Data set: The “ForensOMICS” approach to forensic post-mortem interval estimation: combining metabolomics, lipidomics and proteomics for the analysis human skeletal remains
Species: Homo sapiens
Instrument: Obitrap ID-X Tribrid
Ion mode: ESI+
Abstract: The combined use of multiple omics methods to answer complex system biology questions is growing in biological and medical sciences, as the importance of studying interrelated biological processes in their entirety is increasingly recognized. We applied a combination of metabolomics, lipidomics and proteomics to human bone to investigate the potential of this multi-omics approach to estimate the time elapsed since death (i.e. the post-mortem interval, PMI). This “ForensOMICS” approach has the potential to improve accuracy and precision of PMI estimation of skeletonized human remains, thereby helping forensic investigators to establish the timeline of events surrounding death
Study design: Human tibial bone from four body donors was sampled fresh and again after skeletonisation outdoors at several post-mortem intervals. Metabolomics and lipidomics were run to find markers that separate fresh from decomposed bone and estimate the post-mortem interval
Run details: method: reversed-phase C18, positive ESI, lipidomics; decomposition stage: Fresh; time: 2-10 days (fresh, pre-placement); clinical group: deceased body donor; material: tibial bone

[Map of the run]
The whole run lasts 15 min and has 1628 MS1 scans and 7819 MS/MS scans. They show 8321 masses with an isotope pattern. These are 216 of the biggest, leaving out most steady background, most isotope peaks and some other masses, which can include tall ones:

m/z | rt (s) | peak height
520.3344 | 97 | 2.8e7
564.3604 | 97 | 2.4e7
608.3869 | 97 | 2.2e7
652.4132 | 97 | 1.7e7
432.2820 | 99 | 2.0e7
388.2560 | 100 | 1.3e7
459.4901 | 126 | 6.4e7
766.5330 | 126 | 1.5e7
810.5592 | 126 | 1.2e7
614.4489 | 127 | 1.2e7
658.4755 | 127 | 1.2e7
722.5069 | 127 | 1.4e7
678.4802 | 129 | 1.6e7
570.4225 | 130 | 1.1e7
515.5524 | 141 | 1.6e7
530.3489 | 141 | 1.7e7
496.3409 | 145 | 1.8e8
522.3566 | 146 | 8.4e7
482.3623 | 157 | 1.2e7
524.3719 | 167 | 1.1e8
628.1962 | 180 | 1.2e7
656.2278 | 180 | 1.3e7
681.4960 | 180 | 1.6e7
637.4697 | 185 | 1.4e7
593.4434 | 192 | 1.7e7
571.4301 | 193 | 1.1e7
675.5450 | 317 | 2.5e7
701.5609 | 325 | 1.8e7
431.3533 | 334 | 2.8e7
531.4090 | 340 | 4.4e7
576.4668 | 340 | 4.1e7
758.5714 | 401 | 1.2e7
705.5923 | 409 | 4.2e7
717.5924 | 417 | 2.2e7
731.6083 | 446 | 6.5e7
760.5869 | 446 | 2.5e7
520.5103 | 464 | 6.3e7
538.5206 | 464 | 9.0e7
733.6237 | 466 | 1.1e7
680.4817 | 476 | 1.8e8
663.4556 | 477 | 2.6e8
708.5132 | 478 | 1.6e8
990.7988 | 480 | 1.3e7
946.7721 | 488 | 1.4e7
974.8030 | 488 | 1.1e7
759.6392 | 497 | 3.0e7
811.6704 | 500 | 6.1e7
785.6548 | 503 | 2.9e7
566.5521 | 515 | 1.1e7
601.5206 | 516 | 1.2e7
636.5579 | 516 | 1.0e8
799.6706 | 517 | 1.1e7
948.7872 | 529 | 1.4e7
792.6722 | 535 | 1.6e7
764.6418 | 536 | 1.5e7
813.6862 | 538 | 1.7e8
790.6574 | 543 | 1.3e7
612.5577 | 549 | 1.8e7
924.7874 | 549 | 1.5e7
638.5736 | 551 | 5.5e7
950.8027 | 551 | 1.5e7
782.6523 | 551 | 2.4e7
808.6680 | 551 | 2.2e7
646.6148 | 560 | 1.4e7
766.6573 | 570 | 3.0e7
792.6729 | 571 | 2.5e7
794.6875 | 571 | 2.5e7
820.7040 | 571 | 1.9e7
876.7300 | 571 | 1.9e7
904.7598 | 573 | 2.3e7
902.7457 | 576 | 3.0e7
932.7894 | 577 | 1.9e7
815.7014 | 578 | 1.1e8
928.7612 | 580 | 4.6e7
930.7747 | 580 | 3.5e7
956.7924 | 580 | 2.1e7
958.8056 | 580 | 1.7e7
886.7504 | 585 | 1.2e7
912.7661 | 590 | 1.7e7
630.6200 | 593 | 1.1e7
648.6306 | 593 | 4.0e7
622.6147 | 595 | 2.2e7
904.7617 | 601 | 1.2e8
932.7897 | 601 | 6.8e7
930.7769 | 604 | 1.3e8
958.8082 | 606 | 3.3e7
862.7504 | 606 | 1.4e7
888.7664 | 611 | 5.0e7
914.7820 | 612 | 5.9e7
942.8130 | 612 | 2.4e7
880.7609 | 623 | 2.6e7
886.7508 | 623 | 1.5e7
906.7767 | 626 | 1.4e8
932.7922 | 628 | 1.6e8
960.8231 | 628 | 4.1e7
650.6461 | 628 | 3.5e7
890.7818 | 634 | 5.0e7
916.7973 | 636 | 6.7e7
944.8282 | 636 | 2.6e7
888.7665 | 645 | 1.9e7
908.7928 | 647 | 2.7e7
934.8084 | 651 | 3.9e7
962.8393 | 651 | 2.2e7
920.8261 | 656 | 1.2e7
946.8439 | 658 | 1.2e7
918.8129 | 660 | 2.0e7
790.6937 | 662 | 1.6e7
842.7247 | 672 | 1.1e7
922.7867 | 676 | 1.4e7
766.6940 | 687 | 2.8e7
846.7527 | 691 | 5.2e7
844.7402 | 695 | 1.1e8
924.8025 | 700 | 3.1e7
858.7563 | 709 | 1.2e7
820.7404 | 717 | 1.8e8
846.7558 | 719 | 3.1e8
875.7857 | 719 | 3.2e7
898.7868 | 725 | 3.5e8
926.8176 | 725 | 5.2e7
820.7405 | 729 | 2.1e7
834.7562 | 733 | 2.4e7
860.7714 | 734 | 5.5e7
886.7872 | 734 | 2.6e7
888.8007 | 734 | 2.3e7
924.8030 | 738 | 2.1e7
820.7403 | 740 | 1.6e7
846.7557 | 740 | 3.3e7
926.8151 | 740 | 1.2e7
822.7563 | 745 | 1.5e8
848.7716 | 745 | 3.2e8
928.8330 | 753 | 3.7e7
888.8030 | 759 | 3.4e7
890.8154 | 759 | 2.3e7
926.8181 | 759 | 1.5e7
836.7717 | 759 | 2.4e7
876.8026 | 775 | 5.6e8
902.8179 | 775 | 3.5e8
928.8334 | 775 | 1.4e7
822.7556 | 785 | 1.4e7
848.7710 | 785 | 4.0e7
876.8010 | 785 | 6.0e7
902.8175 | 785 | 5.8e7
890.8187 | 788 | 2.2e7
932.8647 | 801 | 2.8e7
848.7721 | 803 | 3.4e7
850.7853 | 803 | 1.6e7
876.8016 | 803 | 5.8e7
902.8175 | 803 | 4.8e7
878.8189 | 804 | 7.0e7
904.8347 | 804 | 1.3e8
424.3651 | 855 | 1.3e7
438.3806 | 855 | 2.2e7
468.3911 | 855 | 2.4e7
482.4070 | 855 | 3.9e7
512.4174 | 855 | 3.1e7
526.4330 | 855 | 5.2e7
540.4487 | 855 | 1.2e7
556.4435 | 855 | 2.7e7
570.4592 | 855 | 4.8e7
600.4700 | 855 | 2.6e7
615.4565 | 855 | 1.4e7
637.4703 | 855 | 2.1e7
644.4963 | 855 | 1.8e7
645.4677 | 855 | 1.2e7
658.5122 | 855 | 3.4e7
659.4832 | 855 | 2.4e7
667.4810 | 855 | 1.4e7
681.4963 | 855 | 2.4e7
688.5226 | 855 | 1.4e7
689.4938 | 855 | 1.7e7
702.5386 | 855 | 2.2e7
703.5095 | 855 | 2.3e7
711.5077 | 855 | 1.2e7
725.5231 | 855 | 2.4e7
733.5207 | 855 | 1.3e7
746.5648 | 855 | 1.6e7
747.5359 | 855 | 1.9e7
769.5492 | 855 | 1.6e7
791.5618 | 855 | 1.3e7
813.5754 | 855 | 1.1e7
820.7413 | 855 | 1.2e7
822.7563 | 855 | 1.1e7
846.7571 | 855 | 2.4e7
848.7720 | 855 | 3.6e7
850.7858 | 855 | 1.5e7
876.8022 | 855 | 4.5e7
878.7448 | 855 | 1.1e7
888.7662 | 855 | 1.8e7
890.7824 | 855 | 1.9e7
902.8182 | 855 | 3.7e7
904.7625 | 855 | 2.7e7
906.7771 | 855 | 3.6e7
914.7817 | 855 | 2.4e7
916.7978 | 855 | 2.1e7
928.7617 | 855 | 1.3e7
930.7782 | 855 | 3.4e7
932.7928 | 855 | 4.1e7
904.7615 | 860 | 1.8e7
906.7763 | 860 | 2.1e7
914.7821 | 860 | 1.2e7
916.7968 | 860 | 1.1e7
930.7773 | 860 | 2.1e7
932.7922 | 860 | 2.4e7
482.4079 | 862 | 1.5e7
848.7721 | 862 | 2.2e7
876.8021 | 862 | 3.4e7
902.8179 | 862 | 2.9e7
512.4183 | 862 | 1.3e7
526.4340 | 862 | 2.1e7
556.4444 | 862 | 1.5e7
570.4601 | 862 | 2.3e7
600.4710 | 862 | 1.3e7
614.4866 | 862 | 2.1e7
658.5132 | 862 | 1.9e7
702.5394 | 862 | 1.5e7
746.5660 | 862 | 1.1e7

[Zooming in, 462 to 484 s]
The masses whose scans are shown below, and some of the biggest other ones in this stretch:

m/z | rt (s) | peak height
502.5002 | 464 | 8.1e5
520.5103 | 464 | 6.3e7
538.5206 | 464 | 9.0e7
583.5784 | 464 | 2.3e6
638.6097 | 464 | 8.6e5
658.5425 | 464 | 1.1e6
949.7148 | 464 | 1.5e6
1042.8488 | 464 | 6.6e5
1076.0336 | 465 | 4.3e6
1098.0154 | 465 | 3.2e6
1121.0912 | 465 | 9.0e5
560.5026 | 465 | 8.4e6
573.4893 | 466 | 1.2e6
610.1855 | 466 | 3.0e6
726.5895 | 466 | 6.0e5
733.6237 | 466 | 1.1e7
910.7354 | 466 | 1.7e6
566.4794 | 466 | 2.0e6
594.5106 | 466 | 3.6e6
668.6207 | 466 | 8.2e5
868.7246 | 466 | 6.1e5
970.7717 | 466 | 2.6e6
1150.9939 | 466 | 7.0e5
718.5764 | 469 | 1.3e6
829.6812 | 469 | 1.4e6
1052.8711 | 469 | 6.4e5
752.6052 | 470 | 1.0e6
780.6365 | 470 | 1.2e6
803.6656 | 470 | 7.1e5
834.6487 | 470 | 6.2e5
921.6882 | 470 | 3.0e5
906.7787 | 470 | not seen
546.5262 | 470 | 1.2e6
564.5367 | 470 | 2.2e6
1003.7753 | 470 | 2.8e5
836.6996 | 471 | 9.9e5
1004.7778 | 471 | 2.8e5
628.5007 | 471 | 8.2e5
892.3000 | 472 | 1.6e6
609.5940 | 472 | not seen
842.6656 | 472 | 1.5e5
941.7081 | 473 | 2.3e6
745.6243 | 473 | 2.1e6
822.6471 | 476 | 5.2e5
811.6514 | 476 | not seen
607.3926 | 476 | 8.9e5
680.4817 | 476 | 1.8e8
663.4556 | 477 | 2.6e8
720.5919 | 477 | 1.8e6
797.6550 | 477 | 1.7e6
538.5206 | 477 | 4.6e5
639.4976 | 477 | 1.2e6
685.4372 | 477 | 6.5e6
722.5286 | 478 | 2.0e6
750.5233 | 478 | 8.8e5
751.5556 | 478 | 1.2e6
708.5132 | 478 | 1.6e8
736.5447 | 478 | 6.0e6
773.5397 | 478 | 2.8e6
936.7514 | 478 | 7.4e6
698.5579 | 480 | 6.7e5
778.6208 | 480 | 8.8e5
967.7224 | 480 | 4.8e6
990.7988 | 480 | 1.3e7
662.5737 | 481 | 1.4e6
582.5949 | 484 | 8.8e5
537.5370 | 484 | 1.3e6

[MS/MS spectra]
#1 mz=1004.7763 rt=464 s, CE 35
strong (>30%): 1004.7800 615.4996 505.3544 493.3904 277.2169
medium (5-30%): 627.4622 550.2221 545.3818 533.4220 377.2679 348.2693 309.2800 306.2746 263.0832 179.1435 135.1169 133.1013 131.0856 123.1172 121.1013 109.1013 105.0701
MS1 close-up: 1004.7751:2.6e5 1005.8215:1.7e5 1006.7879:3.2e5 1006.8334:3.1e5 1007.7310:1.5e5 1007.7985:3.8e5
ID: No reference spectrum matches. No confident formula. Fragments with one fitting formula: 135.1169 C10H15+, 131.0856 C10H11+, 123.1172 C9H15+, 121.1013 C9H13+, 109.1013 C8H13+, 105.0701 C8H9+.

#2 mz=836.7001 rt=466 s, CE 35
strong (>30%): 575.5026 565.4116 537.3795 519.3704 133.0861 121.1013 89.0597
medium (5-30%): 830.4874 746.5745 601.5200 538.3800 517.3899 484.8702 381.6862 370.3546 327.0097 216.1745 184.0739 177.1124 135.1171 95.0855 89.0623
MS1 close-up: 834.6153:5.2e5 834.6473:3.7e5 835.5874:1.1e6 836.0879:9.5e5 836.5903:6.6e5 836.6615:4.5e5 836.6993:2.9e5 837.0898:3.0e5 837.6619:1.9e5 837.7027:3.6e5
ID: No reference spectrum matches. No confident formula. Fragments with one fitting formula: 135.1171 C10H15+, 121.1013 C9H13+, 95.0855 C7H11+, 89.0597 C4H9O2+. Often a marker: 89.0597 (polyethylene glycol unit); isomers are possible. The spectrum may be mixed.

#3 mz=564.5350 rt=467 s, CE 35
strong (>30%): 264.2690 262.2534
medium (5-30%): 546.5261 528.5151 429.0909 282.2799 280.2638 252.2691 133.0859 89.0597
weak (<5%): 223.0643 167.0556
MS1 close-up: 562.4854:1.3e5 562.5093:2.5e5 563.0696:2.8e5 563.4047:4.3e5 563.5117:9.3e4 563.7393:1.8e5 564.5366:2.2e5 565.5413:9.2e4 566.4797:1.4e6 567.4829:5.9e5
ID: Cer 36:2;O2, C36H69NO3, [M+H]+; ceramide by its class-specific fragments.
Peaks: 546.5261: C36H68NO2+ (loss of H2O) | 528.5151: C36H66NO+ (loss of 2 H2O) | 282.2799: C18H36NO+ | 280.2638: C18H34NO+ | 264.2690: C18H34N+ | 262.2534: C18H32N+ | 252.2691: C17H34N+

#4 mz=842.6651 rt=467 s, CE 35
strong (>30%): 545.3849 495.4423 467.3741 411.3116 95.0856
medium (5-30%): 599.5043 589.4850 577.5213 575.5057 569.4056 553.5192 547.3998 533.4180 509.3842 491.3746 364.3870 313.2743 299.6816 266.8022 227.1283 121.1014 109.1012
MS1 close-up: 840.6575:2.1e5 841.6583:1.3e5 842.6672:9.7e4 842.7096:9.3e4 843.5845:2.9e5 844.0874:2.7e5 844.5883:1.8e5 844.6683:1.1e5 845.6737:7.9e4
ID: Ion formula probably C48H93NO8P+. This scan alone may not settle the call. (p = 0.74).
Peaks: 589.4850: C37H65O5+ | 577.5213: C37H69O4+ | 575.5057: C37H67O4+ | 553.5192: C35H69O4+ | 495.4423: C31H59O4+ | 491.3746: C30H51O5+ | 467.3741: C28H51O5+ | 411.3116: C24H43O5+ | 313.2743: C19H37O3+ | 227.1283: C12H19O4+ | 121.1014: C9H13+ | 109.1012: C8H13+ | 95.0856: C7H11+

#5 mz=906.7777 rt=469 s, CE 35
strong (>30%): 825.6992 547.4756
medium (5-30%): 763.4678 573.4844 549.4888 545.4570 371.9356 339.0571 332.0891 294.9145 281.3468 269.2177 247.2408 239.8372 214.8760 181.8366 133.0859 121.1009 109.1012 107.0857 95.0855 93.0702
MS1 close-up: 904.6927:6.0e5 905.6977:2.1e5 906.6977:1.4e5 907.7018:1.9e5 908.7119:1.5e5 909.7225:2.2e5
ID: Ion formula probably C55H104NO8+. This scan alone may not settle the call.

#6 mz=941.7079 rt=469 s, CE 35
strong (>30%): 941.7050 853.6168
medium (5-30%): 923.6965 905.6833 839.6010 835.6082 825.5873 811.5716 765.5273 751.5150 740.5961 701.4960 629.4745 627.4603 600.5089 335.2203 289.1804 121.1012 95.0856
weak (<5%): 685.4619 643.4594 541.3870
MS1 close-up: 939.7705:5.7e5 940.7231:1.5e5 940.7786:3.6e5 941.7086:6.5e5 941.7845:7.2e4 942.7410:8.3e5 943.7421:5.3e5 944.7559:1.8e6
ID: Ion formula probably C55H98NaO10+. This spectrum alone may not be enough to confirm it. (p = 0.65).
Peaks: 941.7050: C55H98NaO10+ precursor | 923.6965: C55H96NaO9+ (loss of H2O) | 853.6168: C50H86NaO9+ (loss of C5H12O) | 839.6010: C49H84NaO9+ | 825.5873: C48H82NaO9+ | 811.5716: C47H80NaO9+ | 701.4960: C40H70NaO8+ | 643.4594: C39H63O7+ | 629.4745: C37H66NaO6+ | 335.2203: C18H32NaO4+ | 289.1804: C18H25O3+ | 121.1012: C9H13+ | 95.0856: C7H11+

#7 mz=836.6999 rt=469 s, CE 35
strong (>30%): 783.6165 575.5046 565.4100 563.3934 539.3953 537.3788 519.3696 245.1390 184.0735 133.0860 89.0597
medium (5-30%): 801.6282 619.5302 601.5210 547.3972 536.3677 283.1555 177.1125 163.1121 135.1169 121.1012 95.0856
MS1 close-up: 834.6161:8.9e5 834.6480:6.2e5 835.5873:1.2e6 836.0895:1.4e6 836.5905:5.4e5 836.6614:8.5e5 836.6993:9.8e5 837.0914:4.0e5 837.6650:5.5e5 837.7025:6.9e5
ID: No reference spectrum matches. No confident formula. Fragments with one fitting formula: 163.1121 C11H15O+, 135.1169 C10H15+, 121.1012 C9H13+, 95.0856 C7H11+, 89.0597 C4H9O2+. Often a marker: 89.0597 (polyethylene glycol unit); isomers are possible. The spectrum may be mixed.

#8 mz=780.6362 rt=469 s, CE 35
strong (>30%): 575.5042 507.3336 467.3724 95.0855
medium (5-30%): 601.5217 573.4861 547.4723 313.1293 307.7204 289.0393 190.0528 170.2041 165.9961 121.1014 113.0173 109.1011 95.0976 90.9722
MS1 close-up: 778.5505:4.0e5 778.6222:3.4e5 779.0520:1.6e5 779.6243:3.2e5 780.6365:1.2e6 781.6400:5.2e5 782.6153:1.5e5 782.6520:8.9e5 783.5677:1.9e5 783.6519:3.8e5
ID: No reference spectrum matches. No confident formula. Fragments with one fitting formula: 121.1014 C9H13+, 109.1011 C8H13+, 95.0855 C7H11+.

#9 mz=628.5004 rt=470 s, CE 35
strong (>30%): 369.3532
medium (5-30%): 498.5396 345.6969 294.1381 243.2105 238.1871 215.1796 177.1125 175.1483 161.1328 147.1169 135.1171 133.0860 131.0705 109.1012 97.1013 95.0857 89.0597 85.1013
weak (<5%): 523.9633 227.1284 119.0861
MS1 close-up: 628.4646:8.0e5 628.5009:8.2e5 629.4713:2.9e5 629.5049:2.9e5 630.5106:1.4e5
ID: Ion formula probably C32H70NO10+. This scan alone may not settle the call.

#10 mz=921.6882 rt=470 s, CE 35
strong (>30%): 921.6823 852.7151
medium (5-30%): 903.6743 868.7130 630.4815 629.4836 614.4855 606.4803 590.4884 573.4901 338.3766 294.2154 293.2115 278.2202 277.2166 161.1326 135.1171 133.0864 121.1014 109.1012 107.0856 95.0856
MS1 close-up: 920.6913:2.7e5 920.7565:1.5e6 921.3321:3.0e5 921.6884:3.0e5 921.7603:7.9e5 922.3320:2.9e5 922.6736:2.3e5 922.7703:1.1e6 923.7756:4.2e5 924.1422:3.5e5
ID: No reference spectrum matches. No confident formula. Precursor loses H2O to 903.6743. Fragments with one fitting formula: 161.1326 C12H17+, 135.1171 C10H15+, 121.1014 C9H13+, 109.1012 C8H13+, 107.0856 C8H11+, 95.0856 C7H11+. The spectrum may be mixed.

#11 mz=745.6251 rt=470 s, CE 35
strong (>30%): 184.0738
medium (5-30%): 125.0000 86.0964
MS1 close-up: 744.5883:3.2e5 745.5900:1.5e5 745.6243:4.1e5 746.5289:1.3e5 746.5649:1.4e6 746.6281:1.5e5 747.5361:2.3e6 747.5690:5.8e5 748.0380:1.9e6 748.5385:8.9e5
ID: SM 37:1;O2, C42H85N2O6P, [M+H]+; sphingomyelin by its class-specific fragments. Only the total of carbons and double bonds is known.
Peaks: 184.0738: C5H15NO4P+ | 125.0000: C2H6O4P+ | 86.0964: C5H12N+

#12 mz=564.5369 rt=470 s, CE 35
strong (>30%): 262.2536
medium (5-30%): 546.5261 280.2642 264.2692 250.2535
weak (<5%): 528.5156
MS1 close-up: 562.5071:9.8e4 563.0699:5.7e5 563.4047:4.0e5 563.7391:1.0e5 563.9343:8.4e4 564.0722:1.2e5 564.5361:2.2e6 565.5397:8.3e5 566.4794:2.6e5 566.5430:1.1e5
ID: A weak lead: Cer 36:2;O2, C36H69NO3, [M+H]+. (p = 0.64).
Peaks: 546.5261: C36H68NO2+ (loss of H2O) | 528.5156: C36H66NO+ (loss of 2 H2O) | 280.2642: C18H34NO+ | 264.2692: C18H34N+ | 262.2536: C18H32N+ | 250.2535: C17H32N+

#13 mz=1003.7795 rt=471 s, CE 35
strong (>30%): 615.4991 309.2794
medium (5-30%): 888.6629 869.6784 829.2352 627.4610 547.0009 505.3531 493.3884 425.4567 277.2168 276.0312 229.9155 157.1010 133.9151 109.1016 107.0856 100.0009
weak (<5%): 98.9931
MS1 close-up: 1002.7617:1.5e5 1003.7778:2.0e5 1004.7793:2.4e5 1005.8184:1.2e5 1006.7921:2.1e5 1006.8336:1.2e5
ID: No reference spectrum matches. No confident formula. Fragments with one fitting formula: 157.1010 C12H13+, 109.1016 C8H13+, 107.0856 C8H11+.

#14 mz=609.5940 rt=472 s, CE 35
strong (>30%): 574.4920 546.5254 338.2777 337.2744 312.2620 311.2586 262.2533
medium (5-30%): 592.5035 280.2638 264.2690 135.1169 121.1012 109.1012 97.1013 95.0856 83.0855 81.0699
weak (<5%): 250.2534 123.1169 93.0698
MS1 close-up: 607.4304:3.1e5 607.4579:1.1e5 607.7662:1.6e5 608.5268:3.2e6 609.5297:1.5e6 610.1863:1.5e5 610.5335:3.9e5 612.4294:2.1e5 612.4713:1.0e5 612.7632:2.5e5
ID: The ion is C38H77N2O3+. Much of the strong signal is not assigned to this ion.

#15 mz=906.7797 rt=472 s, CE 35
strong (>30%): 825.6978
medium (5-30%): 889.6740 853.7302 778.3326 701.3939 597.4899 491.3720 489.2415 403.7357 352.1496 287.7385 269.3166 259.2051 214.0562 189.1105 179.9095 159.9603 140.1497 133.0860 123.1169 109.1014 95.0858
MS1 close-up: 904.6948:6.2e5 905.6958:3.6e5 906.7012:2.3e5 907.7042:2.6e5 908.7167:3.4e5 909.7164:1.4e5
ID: Ion formula probably C55H104NO8+.
Peaks: 853.7302: C55H97O6+ (loss of 2 H2O + NH3) | 825.6978: C53H93O6+ | 491.3720: C30H51O5+ | 259.2051: C18H27O+ | 214.0562: C5H12NO8+ | 123.1169: C9H15+ | 109.1014: C8H13+ | 95.0858: C7H11+

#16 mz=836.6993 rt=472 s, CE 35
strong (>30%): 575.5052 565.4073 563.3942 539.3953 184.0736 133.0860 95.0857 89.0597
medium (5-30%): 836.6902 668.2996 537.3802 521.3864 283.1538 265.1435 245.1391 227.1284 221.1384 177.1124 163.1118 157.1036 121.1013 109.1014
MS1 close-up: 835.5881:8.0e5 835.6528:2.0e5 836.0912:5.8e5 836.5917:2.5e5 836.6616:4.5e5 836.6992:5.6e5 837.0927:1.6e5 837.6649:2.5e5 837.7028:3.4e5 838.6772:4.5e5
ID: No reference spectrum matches. No confident formula. Fragments with one fitting formula: 163.1118 C11H15O+, 121.1013 C9H13+, 109.1014 C8H13+, 95.0857 C7H11+, 89.0597 C4H9O2+. Often a marker: 89.0597 (polyethylene glycol unit); isomers are possible. The spectrum may be mixed.

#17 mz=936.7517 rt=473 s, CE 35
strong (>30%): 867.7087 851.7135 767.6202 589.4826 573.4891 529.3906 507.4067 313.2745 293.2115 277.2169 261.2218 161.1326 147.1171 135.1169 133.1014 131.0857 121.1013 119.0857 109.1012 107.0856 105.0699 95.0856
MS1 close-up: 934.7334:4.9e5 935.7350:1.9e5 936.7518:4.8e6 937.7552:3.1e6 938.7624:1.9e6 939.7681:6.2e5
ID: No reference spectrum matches. No confident formula. Fragments with one fitting formula: 161.1326 C12H17+, 147.1171 C11H15+, 135.1169 C10H15+, 131.0857 C10H11+, 121.1013 C9H13+, 119.0857 C9H11+, 109.1012 C8H13+, 107.0856 C8H11+, 105.0699 C8H9+, 95.0856 C7H11+.

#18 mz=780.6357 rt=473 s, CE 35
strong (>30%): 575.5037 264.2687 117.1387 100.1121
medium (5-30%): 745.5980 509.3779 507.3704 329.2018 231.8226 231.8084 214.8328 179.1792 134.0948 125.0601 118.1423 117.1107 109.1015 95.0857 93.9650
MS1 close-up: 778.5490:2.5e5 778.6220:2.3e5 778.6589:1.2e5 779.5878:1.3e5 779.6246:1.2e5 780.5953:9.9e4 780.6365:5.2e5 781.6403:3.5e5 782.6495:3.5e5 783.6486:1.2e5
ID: [M+H]+ of HexCer 18:1;O2/22:2, C46H85NO8 (rule-based lipid annotation). Double-bond positions are not determined.
Peaks: 745.5980: C46H81O7+ (loss of H2O + NH3) | 575.5037: C37H67O4+ | 507.3704: C30H51O6+ | 264.2687: C18H34N+ | 179.1792: C13H23+ | 125.0601: C7H9O2+ | 109.1015: C8H13+ | 100.1121: C6H14N+ | 95.0857: C7H11+

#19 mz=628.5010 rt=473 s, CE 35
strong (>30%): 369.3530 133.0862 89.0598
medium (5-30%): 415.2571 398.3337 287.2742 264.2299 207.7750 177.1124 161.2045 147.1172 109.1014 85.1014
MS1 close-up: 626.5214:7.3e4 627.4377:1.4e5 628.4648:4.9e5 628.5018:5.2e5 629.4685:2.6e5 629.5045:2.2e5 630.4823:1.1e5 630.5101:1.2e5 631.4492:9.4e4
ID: Ion formula probably C32H70NO10+. This scan alone may not settle the call. (p = 0.72).
Peaks: 287.2742: C21H35+ | 177.1124: C8H17O4+ | 147.1172: C11H15+ | 109.1014: C8H13+ | 89.0598: C4H9O2+ | 85.1014: C6H13+
Structure candidates for C32H66O10 [M+NH4]+, most likely first: 0.24 CCCCCCCCCCCCCCOCCOCCOCCOCCOCCOCCOCCOCCOCCO | 0.04 CCCCCCCCOCCOCCOCCOCCOCCOCCOCCOCCOCCOCCCCCC | 0.72 something else

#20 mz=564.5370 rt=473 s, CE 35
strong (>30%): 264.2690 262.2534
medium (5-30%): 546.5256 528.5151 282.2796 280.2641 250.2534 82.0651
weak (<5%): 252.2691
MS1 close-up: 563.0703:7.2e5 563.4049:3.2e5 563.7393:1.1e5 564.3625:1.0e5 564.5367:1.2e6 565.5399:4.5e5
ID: [M+H]+ of Cer 36:2;O2, C36H69NO3 (rule-based lipid annotation). Only the total of carbons and double bonds is known.
Peaks: 546.5256: C36H68NO2+ (loss of H2O) | 528.5151: C36H66NO+ (loss of 2 H2O) | 282.2796: C18H36NO+ | 280.2641: C18H34NO+ | 264.2690: C18H34N+ | 262.2534: C18H32N+ | 252.2691: C17H34N+ | 250.2534: C17H32N+ | 82.0651: C5H8N+

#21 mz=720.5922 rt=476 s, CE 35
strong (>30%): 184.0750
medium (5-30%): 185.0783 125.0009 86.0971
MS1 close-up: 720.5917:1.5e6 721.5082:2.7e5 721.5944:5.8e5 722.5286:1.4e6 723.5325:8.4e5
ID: The ion is C40H83NO7P+. (p = 1.00). Likely class: Glycerophospholipids.
Peaks: 184.0750: C12H10NO+ | 125.0009: C2H6O4P+ | 86.0971: C5H12N+

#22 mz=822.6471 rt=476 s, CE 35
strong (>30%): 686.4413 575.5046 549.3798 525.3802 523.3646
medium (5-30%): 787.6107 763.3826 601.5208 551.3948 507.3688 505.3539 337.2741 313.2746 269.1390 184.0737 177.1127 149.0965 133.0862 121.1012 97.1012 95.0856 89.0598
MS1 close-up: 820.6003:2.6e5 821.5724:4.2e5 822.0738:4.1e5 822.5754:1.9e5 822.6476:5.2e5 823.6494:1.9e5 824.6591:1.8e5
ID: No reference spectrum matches. No confident formula. Fragments with one fitting formula: 149.0965 C10H13O+, 121.1012 C9H13+, 97.1012 C7H13+, 95.0856 C7H11+, 89.0598 C4H9O2+. Often a marker: 89.0598 (polyethylene glycol unit); isomers are possible. The spectrum may be mixed.

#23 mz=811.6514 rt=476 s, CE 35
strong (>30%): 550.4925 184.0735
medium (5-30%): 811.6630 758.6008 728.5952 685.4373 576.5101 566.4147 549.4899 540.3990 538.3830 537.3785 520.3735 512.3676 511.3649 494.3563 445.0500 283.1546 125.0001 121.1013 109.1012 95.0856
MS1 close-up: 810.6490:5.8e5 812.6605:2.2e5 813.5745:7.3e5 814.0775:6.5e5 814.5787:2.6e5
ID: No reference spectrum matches. No confident formula. Fragments with one fitting formula: 121.1013 C9H13+, 109.1012 C8H13+, 95.0856 C7H11+.

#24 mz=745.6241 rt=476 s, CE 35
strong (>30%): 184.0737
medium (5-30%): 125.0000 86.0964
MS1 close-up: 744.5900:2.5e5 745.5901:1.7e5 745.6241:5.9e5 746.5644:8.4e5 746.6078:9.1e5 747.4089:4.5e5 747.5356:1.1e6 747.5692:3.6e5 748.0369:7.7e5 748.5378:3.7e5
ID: Level 3: SM 37:1;O2 | C42H85N2O6P | [M+H]+. Only the total of carbons and double bonds is known.
Peaks: 184.0737: C5H15NO4P+ | 125.0000: C2H6O4P+ | 86.0964: C5H12N+

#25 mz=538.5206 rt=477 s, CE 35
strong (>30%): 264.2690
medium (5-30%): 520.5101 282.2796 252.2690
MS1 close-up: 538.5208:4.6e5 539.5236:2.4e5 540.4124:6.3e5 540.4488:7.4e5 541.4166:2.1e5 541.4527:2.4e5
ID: Level 3: Cer 18:1;O2/16:0 | C34H67NO3 | [M+H]+.
Peaks: 520.5101: C34H66NO2+ (loss of H2O) | 282.2796: C18H36NO+ | 264.2690: C18H34N+ | 252.2690: C17H34N+

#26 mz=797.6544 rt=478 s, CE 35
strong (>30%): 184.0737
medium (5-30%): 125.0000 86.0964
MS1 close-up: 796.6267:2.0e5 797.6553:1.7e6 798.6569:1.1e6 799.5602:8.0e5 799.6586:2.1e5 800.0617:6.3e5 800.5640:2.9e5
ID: The ion is C46H90N2O6P+. (p = 0.98).
Peaks: 184.0737: C5H15NO4P+ | 125.0000: C2H6O4P+ | 86.0964: C5H12N+

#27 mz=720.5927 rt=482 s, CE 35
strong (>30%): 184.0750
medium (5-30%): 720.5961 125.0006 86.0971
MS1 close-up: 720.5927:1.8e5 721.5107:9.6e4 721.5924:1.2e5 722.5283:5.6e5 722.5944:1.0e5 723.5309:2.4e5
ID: The ion is C40H83NO7P+. (p = 1.00).
Peaks: 720.5961: C40H83NO7P+ precursor | 184.0750: C12H10NO+ | 125.0006: C2H6O4P+ | 86.0971: C5H12N+

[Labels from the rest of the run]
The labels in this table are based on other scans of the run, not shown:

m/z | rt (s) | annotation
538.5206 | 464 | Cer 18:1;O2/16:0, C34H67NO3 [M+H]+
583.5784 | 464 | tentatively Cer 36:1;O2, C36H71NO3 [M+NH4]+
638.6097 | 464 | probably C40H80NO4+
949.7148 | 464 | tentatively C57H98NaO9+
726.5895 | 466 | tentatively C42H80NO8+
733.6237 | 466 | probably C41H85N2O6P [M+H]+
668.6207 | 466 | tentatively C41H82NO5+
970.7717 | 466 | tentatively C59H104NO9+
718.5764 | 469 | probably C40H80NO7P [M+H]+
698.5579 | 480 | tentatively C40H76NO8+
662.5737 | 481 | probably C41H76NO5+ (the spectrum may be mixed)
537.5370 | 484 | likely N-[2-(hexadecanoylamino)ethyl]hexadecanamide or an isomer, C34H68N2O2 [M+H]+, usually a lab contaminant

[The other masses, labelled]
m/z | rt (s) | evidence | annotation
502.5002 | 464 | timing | probably [M+H-2H2O]+ of the molecule that gives 538.5206 (Cer 18:1;O2/16:0)
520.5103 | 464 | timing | probably [M+H-H2O]+ of the molecule that gives 538.5206 (Cer 18:1;O2/16:0)
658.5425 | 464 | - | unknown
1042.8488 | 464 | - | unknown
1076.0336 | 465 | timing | probably [2M+H]+ of the molecule that gives 538.5206 (Cer 18:1;O2/16:0)
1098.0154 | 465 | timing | probably [2M+Na]+ of the molecule that gives 538.5206 (Cer 18:1;O2/16:0)
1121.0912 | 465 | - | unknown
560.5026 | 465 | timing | probably [M+Na]+ of the molecule that gives 538.5206 (Cer 18:1;O2/16:0)
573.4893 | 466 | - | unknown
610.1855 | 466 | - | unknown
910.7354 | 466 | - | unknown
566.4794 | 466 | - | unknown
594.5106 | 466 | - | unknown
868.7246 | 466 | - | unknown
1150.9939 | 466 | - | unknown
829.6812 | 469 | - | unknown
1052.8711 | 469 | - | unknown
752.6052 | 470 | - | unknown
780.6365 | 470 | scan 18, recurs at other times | HexCer 18:1;O2/22:2, C46H85NO8 [M+H]+ (perhaps background, or a peak's tail)
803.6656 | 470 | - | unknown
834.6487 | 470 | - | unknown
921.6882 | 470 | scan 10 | unknown
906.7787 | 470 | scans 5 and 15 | tentatively C55H104NO8+ (not in the survey scan, so doubtful)
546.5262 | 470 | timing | probably [M+H-H2O]+ of the molecule that gives 564.5367 (Cer 36:2;O2)
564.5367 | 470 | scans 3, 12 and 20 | Cer 36:2;O2, C36H69NO3 [M+H]+
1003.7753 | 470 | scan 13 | unknown
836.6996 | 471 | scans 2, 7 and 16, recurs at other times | unknown (perhaps background, or a peak's tail)
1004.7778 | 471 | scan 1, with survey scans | probably an isotope peak of 1003.7753
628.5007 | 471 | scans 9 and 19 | tentatively C32H70NO10+
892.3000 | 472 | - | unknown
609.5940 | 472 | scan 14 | probably C38H77N2O3+ (the spectrum may be mixed) (not in the survey scan, so doubtful)
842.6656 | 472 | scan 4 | tentatively C48H93NO8P+
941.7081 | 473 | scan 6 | tentatively C55H98NaO10+
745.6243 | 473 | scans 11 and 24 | SM 37:1;O2, C42H85N2O6P [M+H]+
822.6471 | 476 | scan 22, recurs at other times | unknown (perhaps background, or a peak's tail)
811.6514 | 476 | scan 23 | unknown
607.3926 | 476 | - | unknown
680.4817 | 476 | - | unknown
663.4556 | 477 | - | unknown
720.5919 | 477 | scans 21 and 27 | C40H83NO7P+
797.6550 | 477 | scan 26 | C46H90N2O6P+
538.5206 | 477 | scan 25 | Cer 18:1;O2/16:0, C34H67NO3 [M+H]+
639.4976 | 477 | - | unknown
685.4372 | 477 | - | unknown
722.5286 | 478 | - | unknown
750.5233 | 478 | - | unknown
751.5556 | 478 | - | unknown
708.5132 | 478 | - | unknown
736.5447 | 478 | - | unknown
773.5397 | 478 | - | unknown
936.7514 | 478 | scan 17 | unknown
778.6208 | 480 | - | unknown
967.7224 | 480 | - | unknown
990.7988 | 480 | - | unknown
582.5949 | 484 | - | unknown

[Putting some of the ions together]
- At 464 s, 6 masses probably come from one molecule, Cer 18:1;O2/16:0 (C34H67NO3): 538.5206 [M+H]+, 560.5026 [M+Na]+, 520.5103 [M+H-H2O]+, 502.5002 [M+H-2H2O]+, 1076.0336 [2M+H]+ and 1098.0154 [2M+Na]+.
- At 470 s, 2 masses probably come from one molecule, Cer 36:2;O2 (C36H69NO3): 564.5367 [M+H]+ and 546.5262 [M+H-H2O]+.